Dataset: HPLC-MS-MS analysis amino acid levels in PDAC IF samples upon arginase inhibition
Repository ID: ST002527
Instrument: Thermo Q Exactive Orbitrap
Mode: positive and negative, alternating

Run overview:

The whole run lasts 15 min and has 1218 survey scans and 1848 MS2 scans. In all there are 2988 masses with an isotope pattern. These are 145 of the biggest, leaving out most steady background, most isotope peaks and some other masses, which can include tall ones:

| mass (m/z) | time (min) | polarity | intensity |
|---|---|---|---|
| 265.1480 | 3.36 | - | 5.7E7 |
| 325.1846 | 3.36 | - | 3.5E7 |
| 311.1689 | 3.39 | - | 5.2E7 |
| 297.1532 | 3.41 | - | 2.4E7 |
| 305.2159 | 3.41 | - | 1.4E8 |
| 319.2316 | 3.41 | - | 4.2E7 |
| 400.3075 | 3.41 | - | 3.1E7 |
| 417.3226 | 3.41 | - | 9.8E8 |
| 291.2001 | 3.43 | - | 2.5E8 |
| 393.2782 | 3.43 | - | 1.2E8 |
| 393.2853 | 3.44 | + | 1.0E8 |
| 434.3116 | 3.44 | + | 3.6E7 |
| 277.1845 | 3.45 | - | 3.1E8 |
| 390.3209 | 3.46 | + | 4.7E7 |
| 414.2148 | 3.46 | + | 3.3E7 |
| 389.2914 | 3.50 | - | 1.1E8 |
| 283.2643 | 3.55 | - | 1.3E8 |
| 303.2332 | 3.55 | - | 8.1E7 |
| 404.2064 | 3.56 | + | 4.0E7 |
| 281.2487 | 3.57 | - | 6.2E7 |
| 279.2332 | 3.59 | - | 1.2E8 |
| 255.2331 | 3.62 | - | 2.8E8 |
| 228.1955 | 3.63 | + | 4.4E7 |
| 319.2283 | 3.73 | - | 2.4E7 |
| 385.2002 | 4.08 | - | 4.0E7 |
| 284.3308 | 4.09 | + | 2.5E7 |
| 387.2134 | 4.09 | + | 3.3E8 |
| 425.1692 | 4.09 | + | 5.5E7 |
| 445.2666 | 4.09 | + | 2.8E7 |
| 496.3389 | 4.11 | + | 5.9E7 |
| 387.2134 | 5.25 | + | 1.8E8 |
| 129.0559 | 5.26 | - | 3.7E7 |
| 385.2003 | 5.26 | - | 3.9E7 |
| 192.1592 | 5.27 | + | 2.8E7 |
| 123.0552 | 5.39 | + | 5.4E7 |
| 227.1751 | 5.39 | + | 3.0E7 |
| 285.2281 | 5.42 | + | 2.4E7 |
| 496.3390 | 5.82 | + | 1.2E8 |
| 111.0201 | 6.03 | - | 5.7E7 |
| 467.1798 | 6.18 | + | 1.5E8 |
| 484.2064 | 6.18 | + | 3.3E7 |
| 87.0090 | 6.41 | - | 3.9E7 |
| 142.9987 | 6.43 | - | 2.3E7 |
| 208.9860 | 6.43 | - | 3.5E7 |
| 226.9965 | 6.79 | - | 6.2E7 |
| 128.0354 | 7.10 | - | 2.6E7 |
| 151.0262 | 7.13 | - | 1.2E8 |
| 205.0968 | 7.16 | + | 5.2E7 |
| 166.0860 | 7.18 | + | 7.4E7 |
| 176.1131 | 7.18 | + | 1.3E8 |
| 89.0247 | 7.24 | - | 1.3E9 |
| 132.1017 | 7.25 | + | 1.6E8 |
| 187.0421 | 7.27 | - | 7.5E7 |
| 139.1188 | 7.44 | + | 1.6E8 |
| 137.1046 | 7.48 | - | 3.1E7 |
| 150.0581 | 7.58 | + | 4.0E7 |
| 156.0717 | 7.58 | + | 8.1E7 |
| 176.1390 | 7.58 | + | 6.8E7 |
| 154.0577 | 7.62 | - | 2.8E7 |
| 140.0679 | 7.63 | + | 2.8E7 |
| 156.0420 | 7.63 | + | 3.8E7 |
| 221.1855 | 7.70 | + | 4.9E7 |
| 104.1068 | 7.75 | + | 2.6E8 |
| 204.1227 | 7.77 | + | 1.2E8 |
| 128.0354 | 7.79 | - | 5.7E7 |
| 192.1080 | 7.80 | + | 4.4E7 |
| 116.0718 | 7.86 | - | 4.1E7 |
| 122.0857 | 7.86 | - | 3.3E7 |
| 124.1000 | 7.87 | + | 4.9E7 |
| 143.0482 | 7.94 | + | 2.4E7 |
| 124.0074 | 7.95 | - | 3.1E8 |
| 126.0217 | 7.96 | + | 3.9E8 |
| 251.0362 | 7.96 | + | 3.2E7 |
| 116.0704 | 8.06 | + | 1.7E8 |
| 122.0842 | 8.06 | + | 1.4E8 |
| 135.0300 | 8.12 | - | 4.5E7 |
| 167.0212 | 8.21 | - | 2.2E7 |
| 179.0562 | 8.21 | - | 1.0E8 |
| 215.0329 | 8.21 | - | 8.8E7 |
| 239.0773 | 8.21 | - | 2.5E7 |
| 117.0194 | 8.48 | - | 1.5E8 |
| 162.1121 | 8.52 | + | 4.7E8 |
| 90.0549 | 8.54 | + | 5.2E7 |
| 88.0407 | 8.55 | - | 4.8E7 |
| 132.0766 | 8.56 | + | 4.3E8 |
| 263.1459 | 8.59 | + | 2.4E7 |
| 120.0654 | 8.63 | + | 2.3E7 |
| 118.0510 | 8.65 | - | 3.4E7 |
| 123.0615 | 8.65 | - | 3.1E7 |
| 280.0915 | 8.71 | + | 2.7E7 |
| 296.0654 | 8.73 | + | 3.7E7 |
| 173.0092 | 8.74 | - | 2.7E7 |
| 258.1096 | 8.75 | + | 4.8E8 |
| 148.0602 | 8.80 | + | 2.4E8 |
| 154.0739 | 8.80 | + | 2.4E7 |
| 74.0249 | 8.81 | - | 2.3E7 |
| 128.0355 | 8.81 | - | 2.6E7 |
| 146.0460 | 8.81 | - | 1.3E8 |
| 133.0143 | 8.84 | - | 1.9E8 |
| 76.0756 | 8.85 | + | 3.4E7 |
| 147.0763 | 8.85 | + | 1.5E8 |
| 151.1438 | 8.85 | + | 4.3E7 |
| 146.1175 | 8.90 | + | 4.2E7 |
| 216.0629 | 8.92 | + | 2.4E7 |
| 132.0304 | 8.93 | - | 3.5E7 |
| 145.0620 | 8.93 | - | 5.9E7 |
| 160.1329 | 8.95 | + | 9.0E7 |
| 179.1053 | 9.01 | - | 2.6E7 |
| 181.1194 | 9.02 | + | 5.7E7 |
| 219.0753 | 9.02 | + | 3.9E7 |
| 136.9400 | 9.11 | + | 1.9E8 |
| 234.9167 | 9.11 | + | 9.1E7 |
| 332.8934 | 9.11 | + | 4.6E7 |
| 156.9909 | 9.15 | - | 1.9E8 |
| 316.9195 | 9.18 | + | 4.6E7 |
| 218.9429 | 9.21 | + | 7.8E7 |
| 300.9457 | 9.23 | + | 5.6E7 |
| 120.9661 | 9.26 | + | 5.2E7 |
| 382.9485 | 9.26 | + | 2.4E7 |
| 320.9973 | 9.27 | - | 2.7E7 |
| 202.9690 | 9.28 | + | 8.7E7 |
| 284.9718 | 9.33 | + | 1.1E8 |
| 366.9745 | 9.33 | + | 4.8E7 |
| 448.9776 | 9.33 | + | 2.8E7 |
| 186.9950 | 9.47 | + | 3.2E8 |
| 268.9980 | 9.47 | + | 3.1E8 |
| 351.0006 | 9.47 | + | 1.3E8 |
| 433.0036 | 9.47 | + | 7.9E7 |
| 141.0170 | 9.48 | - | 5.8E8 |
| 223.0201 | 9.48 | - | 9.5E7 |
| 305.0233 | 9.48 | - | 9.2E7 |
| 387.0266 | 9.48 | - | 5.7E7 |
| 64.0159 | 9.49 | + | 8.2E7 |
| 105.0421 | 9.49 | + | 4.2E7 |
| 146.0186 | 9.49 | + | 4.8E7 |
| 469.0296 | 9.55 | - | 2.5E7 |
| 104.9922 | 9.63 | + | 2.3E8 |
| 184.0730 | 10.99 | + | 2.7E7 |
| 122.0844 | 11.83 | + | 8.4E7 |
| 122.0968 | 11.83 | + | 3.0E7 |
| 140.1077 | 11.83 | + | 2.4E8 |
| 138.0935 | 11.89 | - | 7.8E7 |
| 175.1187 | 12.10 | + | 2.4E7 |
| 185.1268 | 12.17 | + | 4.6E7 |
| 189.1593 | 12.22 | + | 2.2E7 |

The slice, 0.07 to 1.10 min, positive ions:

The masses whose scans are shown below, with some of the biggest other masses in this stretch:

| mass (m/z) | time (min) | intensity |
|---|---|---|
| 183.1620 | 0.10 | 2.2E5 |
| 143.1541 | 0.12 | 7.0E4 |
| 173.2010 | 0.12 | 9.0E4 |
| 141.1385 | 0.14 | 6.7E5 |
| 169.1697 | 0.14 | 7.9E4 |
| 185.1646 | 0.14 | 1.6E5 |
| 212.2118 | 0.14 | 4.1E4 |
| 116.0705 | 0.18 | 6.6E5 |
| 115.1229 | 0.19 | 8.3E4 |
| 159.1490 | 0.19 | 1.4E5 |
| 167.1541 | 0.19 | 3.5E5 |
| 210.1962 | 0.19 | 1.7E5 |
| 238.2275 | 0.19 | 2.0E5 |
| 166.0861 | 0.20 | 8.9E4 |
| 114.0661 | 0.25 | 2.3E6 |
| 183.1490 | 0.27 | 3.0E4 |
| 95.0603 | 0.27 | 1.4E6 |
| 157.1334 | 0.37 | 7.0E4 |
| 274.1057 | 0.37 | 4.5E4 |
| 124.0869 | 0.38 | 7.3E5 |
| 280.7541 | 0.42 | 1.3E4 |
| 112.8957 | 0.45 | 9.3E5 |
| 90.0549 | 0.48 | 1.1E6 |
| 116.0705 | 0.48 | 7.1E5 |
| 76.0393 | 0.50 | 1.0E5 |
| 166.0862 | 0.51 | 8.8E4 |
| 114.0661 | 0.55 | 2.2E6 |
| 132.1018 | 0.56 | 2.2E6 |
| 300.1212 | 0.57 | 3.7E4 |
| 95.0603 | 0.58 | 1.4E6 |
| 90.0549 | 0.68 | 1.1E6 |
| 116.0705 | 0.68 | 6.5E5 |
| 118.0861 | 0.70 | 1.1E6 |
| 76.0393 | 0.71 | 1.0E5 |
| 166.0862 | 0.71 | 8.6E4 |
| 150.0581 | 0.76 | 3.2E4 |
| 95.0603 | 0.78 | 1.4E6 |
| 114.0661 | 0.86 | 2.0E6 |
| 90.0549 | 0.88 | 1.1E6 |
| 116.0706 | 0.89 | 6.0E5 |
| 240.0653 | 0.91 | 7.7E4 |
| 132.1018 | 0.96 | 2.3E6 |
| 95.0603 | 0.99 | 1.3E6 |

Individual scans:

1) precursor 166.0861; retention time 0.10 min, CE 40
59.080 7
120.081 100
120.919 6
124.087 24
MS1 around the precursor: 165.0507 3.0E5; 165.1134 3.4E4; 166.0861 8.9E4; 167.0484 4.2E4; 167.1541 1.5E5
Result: C9H12NO2+; most likely C9H11NO2 as [M+H]+. No structure assigned.
Peaks:
  120.081: C8H10N+
Possible structures for C9H11NO2 [M+H]+ (probability):
  Phenylalanine, NC(Cc1ccccc1)C(=O)O: 0.27
  not listed: 0.73

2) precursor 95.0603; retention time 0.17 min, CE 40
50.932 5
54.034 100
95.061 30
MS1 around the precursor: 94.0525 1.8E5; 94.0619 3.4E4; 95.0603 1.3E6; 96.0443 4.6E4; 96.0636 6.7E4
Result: The ion is C5H7N2+. A better scan would help confirm this.
Peaks:
  95.061: C5H7N2+ (precursor)
  54.034: C3H4N+

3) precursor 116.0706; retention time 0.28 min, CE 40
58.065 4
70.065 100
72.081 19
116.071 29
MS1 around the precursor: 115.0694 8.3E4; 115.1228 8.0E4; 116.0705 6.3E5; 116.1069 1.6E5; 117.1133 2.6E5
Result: C5H10NO2+; most likely C5H9NO2 as [M+H]+. No structure assigned. Class: Carboxylic acids and derivatives.
Peaks:
  116.071: C5H10NO2+ (precursor)
  72.081: C4H10N+
  70.065: C4H8N+
  58.065: C3H8N+
Possible structures for C5H9NO2 [M+H]+ (probability):
  Proline, O=C(O)C1CCCN1: 0.34
  not listed: 0.66

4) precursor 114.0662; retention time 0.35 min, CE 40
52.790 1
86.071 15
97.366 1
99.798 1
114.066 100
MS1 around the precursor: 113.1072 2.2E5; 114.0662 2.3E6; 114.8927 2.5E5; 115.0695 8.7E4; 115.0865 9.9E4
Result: C4H8N3O+; most likely C4H7N3O as [M+H]+. No structure assigned. A better scan would help confirm this.
Peaks:
  114.066: C4H8N3O+ (precursor)
  86.071: C3H8N3+
Possible structures for C4H7N3O [M+H]+ (probability):
  Creatinine, CN1CC(=O)NC1=N: 0.27
  not listed: 0.73

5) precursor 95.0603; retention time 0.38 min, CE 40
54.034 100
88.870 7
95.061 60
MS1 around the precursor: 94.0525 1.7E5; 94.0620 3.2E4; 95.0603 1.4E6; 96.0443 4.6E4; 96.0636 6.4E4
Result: The ion is C5H7N2+. A better scan would help confirm this.
Peaks:
  95.061: C5H7N2+ (precursor)
  54.034: C3H4N+

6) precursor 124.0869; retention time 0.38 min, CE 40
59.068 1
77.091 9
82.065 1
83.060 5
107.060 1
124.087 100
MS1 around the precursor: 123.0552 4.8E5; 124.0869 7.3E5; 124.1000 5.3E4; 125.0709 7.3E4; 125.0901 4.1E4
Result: The ion is C6H10N3+.

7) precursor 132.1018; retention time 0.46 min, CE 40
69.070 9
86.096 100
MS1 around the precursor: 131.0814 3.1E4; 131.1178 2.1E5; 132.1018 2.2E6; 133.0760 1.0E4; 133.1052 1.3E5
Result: C6H14NO2+; most likely C6H13NO2 as [M+H]+. No structure assigned. Class: Carboxylic acids and derivatives.
Peaks:
  86.096: C5H12N+
  69.070: C5H9+
Possible structures for C6H13NO2 [M+H]+ (probability):
  Leucine, CC(C)CC(N)C(=O)O: 0.34
  Isoleucine, CCC(C)C(N)C(=O)O: 0.07
  Norleucine, CCCCC(N)C(=O)O: 0.03
  not listed: 0.56

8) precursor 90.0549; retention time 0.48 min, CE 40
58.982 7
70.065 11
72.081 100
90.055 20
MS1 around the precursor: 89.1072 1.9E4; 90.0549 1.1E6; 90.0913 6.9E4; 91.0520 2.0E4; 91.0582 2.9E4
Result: The ion is C3H8NO2+. Some main peaks are unassigned, so the spectrum may be mixed.

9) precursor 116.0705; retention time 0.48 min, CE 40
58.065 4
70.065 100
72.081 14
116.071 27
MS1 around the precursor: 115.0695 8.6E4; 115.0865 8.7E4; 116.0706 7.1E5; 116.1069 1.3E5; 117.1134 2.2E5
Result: C5H10NO2+; most likely C5H9NO2 as [M+H]+. No structure assigned. Class: Carboxylic acids and derivatives.
Peaks:
  116.071: C5H10NO2+ (precursor)
  72.081: C4H10N+
  70.065: C4H8N+
  58.065: C3H8N+
Possible structures for C5H9NO2 [M+H]+ (probability):
  Proline, O=C(O)C1CCCN1: 0.34
  Allylglycine, C=CCC(N)C(=O)O: 0.03
  not listed: 0.63

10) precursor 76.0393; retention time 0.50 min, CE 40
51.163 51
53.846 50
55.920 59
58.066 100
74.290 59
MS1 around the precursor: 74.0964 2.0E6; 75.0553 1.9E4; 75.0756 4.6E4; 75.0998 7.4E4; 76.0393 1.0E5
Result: The ion is C2H6NO2+. A better scan would help confirm this. Some main peaks are unassigned, so the spectrum may be mixed.

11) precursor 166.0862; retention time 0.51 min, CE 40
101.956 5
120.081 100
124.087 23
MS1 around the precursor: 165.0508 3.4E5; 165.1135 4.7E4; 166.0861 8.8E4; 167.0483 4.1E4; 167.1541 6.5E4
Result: C9H12NO2+; most likely C9H11NO2 as [M+H]+. No structure assigned.
Peaks:
  120.081: C8H10N+
Possible structures for C9H11NO2 [M+H]+ (probability):
  Phenylalanine, NC(Cc1ccccc1)C(=O)O: 0.13
  not listed: 0.87

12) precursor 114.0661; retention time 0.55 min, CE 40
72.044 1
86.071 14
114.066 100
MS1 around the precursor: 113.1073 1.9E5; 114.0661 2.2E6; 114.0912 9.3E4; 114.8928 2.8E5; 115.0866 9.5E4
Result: Likely Creatinine, CN1CC(=O)NC1=N (C4H7N3O, [M+H]+).
Peaks:
  114.066: C4H8N3O+ (precursor)
  86.071: C3H8N3+
  72.044: C3H6NO+
Possible structures (probability):
  Creatinine, CN1CC(=O)NC1=N as [M+H]+: 0.71
  Creatine, CN(CC(=O)O)C(=N)N as [M+H-H2O]+: 0.05
  not listed: 0.24

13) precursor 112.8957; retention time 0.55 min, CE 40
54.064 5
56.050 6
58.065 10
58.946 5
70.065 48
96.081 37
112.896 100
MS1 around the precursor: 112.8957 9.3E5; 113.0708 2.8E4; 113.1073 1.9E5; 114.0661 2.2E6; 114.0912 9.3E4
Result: No annotation.

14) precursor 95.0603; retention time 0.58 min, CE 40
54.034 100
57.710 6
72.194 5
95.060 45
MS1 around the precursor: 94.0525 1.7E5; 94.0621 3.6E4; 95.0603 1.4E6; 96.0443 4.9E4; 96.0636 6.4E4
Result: The ion is C5H7N2+. A better scan would help confirm this.
Peaks:
  95.060: C5H7N2+ (precursor)
  54.034: C3H4N+

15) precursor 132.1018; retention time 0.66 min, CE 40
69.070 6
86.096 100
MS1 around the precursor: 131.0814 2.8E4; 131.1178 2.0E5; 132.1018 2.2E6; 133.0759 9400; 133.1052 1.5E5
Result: C6H14NO2+; most likely C6H13NO2 as [M+H]+. No structure assigned. Class: Carboxylic acids and derivatives.
Peaks:
  86.096: C5H12N+
  69.070: C5H9+
Possible structures for C6H13NO2 [M+H]+ (probability):
  Leucine, CC(C)CC(N)C(=O)O: 0.34
  Isoleucine, CCC(C)C(N)C(=O)O: 0.07
  Norleucine, CCCCC(N)C(=O)O: 0.04
  not listed: 0.55

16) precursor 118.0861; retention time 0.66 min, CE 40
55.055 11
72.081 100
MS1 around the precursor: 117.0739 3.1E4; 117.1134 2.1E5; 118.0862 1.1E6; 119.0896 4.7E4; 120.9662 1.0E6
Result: The ion is C5H12NO2+.
Peaks:
  72.081: C4H10N+
  55.055: C4H7+

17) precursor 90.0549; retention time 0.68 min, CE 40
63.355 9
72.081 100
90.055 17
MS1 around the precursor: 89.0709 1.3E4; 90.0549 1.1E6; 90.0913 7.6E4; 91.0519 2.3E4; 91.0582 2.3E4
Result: The ion is C3H8NO2+. A better scan would help confirm this. Some main peaks are unassigned, so the spectrum may be mixed.

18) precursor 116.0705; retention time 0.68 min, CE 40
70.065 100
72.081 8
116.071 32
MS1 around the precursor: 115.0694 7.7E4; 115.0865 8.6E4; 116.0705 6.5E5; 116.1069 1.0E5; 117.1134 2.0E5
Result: C5H10NO2+; most likely C5H9NO2 as [M+H]+. No structure assigned.
Peaks:
  116.071: C5H10NO2+ (precursor)
  72.081: C4H10N+
  70.065: C4H8N+
Possible structures for C5H9NO2 [M+H]+ (probability):
  Proline, O=C(O)C1CCCN1: 0.34
  Allylglycine, C=CCC(N)C(=O)O: 0.03
  not listed: 0.63

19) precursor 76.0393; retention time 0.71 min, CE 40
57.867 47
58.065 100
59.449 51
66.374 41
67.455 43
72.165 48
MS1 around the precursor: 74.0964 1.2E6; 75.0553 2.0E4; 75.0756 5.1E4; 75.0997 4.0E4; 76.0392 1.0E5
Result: The ion is C2H6NO2+. A better scan would help confirm this. Some main peaks are unassigned, so the spectrum may be mixed.

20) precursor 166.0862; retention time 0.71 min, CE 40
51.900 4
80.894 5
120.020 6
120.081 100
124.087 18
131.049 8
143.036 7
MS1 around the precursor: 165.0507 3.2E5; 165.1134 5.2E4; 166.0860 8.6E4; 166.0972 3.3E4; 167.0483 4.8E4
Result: Likely Phenylalanine, NC(Cc1ccccc1)C(=O)O (C9H11NO2, [M+H]+). Class: Carboxylic acids and derivatives.
Peaks:
  131.049: C9H7O+
  120.081: C8H10N+ phenylalanine immonium
Possible structures for C9H11NO2 [M+H]+ (probability):
  Phenylalanine, NC(Cc1ccccc1)C(=O)O: 0.71
  not listed: 0.29

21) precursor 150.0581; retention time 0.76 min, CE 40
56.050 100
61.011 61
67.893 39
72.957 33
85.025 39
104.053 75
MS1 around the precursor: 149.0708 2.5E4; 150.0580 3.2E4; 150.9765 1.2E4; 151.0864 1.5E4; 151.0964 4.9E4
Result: [M+H]+ of C5H11NO2S; best candidate, uncertain: Methionine, CSCCC(N)C(=O)O. Class: Carboxylic acids and derivatives.
Peaks:
  104.053: C4H10NS+
  61.011: C2H5S+
  56.050: C3H6N+
Possible structures for C5H11NO2S [M+H]+ (probability):
  Methionine, CSCCC(N)C(=O)O: 0.56
  1-(dioxiran-3-yl)-3-methylsulfanylpropan-1-amine, CSCCC(N)C1OO1: 0.04
  not listed: 0.40

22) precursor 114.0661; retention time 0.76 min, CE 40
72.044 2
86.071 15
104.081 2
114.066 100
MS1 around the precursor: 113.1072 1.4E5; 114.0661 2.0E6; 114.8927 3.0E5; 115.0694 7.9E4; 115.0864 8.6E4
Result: Likely Creatinine, CN1CC(=O)NC1=N (C4H7N3O, [M+H]+).
Peaks:
  114.066: C4H8N3O+ (precursor)
  86.071: C3H8N3+
  72.044: C3H6NO+
Possible structures (probability):
  Creatinine, CN1CC(=O)NC1=N as [M+H]+: 0.71
  Creatine, CN(CC(=O)O)C(=N)N as [M+H-H2O]+: 0.05
  not listed: 0.24

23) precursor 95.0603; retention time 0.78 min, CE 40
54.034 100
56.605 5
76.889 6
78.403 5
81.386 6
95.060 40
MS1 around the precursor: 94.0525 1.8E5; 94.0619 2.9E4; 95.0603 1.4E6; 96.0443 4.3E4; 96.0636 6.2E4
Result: The ion is C5H7N2+. A better scan would help confirm this.
Peaks:
  95.060: C5H7N2+ (precursor)
  54.034: C3H4N+

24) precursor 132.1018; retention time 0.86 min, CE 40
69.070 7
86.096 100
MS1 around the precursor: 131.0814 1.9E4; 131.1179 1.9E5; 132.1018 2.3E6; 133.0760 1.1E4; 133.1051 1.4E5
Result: [M+H]+ of C6H13NO2; a weak lead is Isoleucine, CCC(C)C(N)C(=O)O or something close to it. Class: Carboxylic acids and derivatives.
Peaks:
  86.096: C5H12N+
  69.070: C5H9+
Possible structures for C6H13NO2 [M+H]+ (probability):
  Isoleucine, CCC(C)C(N)C(=O)O: 0.32
  Leucine, CC(C)CC(N)C(=O)O: 0.09
  Norleucine, CCCCC(N)C(=O)O: 0.03
  not listed: 0.56

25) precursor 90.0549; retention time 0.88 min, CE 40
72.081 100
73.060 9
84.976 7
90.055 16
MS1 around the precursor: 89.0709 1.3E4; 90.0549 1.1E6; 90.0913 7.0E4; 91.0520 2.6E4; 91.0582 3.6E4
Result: Best ion formula, uncertain: C3H8NO2+. Some main peaks are unassigned, so the spectrum may be mixed.

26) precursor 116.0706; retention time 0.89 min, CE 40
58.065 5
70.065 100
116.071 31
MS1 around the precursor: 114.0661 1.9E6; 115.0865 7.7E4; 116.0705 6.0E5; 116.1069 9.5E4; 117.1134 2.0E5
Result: C5H10NO2+; most likely C5H9NO2 as [M+H]+. No structure assigned. Class: Carboxylic acids and derivatives.
Peaks:
  116.071: C5H10NO2+ (precursor)
  70.065: C4H8N+
  58.065: C3H8N+
Possible structures for C5H9NO2 [M+H]+ (probability):
  Proline, O=C(O)C1CCCN1: 0.34
  Allylglycine, C=CCC(N)C(=O)O: 0.03
  not listed: 0.63

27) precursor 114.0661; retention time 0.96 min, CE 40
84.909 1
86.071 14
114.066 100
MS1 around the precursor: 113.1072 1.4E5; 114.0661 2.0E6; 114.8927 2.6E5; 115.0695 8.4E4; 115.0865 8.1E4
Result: [M+H]+ of C4H7N3O; best candidate, uncertain: Creatinine, CN1CC(=O)NC1=N. A better scan would help confirm this.
Peaks:
  114.066: C4H8N3O+ (precursor)
  86.071: C3H8N3+
Possible structures for C4H7N3O [M+H]+ (probability):
  Creatinine, CN1CC(=O)NC1=N: 0.55
  not listed: 0.45

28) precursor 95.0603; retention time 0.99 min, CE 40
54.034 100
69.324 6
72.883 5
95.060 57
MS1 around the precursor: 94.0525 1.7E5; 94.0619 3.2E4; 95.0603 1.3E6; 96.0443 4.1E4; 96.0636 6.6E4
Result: The ion is C5H7N2+.
Peaks:
  95.060: C5H7N2+ (precursor)
  54.034: C3H4N+

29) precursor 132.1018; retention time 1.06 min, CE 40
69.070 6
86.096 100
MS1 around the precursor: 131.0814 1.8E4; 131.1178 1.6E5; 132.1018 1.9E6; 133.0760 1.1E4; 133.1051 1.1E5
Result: [M+H]+ of C6H13NO2; a weak lead is Isoleucine, CCC(C)C(N)C(=O)O or something close to it. Class: Carboxylic acids and derivatives.
Peaks:
  86.096: C5H12N+
  69.070: C5H9+
Possible structures for C6H13NO2 [M+H]+ (probability):
  Isoleucine, CCC(C)C(N)C(=O)O: 0.32
  Leucine, CC(C)CC(N)C(=O)O: 0.09
  Norleucine, CCCCC(N)C(=O)O: 0.03
  not listed: 0.56

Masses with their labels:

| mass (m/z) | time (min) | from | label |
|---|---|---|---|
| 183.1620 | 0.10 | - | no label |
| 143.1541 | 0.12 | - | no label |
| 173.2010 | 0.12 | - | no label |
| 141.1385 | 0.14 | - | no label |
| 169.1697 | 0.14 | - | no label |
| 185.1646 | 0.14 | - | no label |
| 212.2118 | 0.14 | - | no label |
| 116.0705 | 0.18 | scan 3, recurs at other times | probably C5H9NO2 [M+H]+ (perhaps background, or a peak's tail) |
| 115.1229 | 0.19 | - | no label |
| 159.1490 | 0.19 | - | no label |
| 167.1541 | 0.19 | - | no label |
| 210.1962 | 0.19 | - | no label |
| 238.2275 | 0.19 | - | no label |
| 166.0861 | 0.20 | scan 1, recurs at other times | probably C9H11NO2 [M+H]+ (perhaps background, or a peak's tail) |
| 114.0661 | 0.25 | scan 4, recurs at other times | probably C4H7N3O [M+H]+ (perhaps background, or a peak's tail) |
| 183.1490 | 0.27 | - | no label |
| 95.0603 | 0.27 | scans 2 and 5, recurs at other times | probably C5H7N2+ (perhaps background, or a peak's tail) |
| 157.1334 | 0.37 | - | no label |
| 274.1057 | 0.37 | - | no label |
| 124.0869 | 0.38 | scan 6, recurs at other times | probably C6H10N3+ (perhaps background, or a peak's tail) |
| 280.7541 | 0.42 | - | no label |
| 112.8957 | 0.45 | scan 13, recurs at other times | no label (perhaps background, or a peak's tail) |
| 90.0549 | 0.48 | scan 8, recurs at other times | probably C3H8NO2+ (the spectrum may be mixed) (perhaps background, or a peak's tail) |
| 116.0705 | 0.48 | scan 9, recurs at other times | probably C5H9NO2 [M+H]+ (perhaps background, or a peak's tail) |
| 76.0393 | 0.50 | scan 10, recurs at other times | probably C2H6NO2+ (the spectrum may be mixed) (perhaps background, or a peak's tail) |
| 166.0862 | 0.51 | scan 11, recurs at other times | probably C9H11NO2 [M+H]+ (perhaps background, or a peak's tail) |
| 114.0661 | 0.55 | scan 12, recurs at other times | likely Creatinine, C4H7N3O [M+H]+ (perhaps background, or a peak's tail) |
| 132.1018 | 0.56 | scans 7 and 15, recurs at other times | probably C6H13NO2 [M+H]+ (perhaps background, or a peak's tail) |
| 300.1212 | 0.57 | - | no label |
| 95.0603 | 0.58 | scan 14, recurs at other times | probably C5H7N2+ (perhaps background, or a peak's tail) |
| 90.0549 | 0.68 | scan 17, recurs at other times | probably C3H8NO2+ (the spectrum may be mixed) (perhaps background, or a peak's tail) |
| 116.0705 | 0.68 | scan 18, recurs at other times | probably C5H9NO2 [M+H]+ (perhaps background, or a peak's tail) |
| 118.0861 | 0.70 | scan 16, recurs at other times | C5H12NO2+ (perhaps background, or a peak's tail) |
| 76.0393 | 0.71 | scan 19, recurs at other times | probably C2H6NO2+ (the spectrum may be mixed) (perhaps background, or a peak's tail) |
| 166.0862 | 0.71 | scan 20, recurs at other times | likely Phenylalanine, C9H11NO2 [M+H]+ (perhaps background, or a peak's tail) |
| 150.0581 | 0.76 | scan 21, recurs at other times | tentatively Methionine, C5H11NO2S [M+H]+ (perhaps background, or a peak's tail) |
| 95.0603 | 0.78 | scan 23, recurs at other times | probably C5H7N2+ (perhaps background, or a peak's tail) |
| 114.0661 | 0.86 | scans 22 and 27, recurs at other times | likely Creatinine, C4H7N3O [M+H]+ (perhaps background, or a peak's tail) |
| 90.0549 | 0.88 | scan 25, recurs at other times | tentatively C3H8NO2+ (the spectrum may be mixed) (perhaps background, or a peak's tail) |
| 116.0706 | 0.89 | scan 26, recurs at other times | probably C5H9NO2 [M+H]+ (perhaps background, or a peak's tail) |
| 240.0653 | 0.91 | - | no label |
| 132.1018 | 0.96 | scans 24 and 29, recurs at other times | tentatively Isoleucine or an isomer, C6H13NO2 [M+H]+ (perhaps background, or a peak's tail) |
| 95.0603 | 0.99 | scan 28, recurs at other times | C5H7N2+ (perhaps background, or a peak's tail) |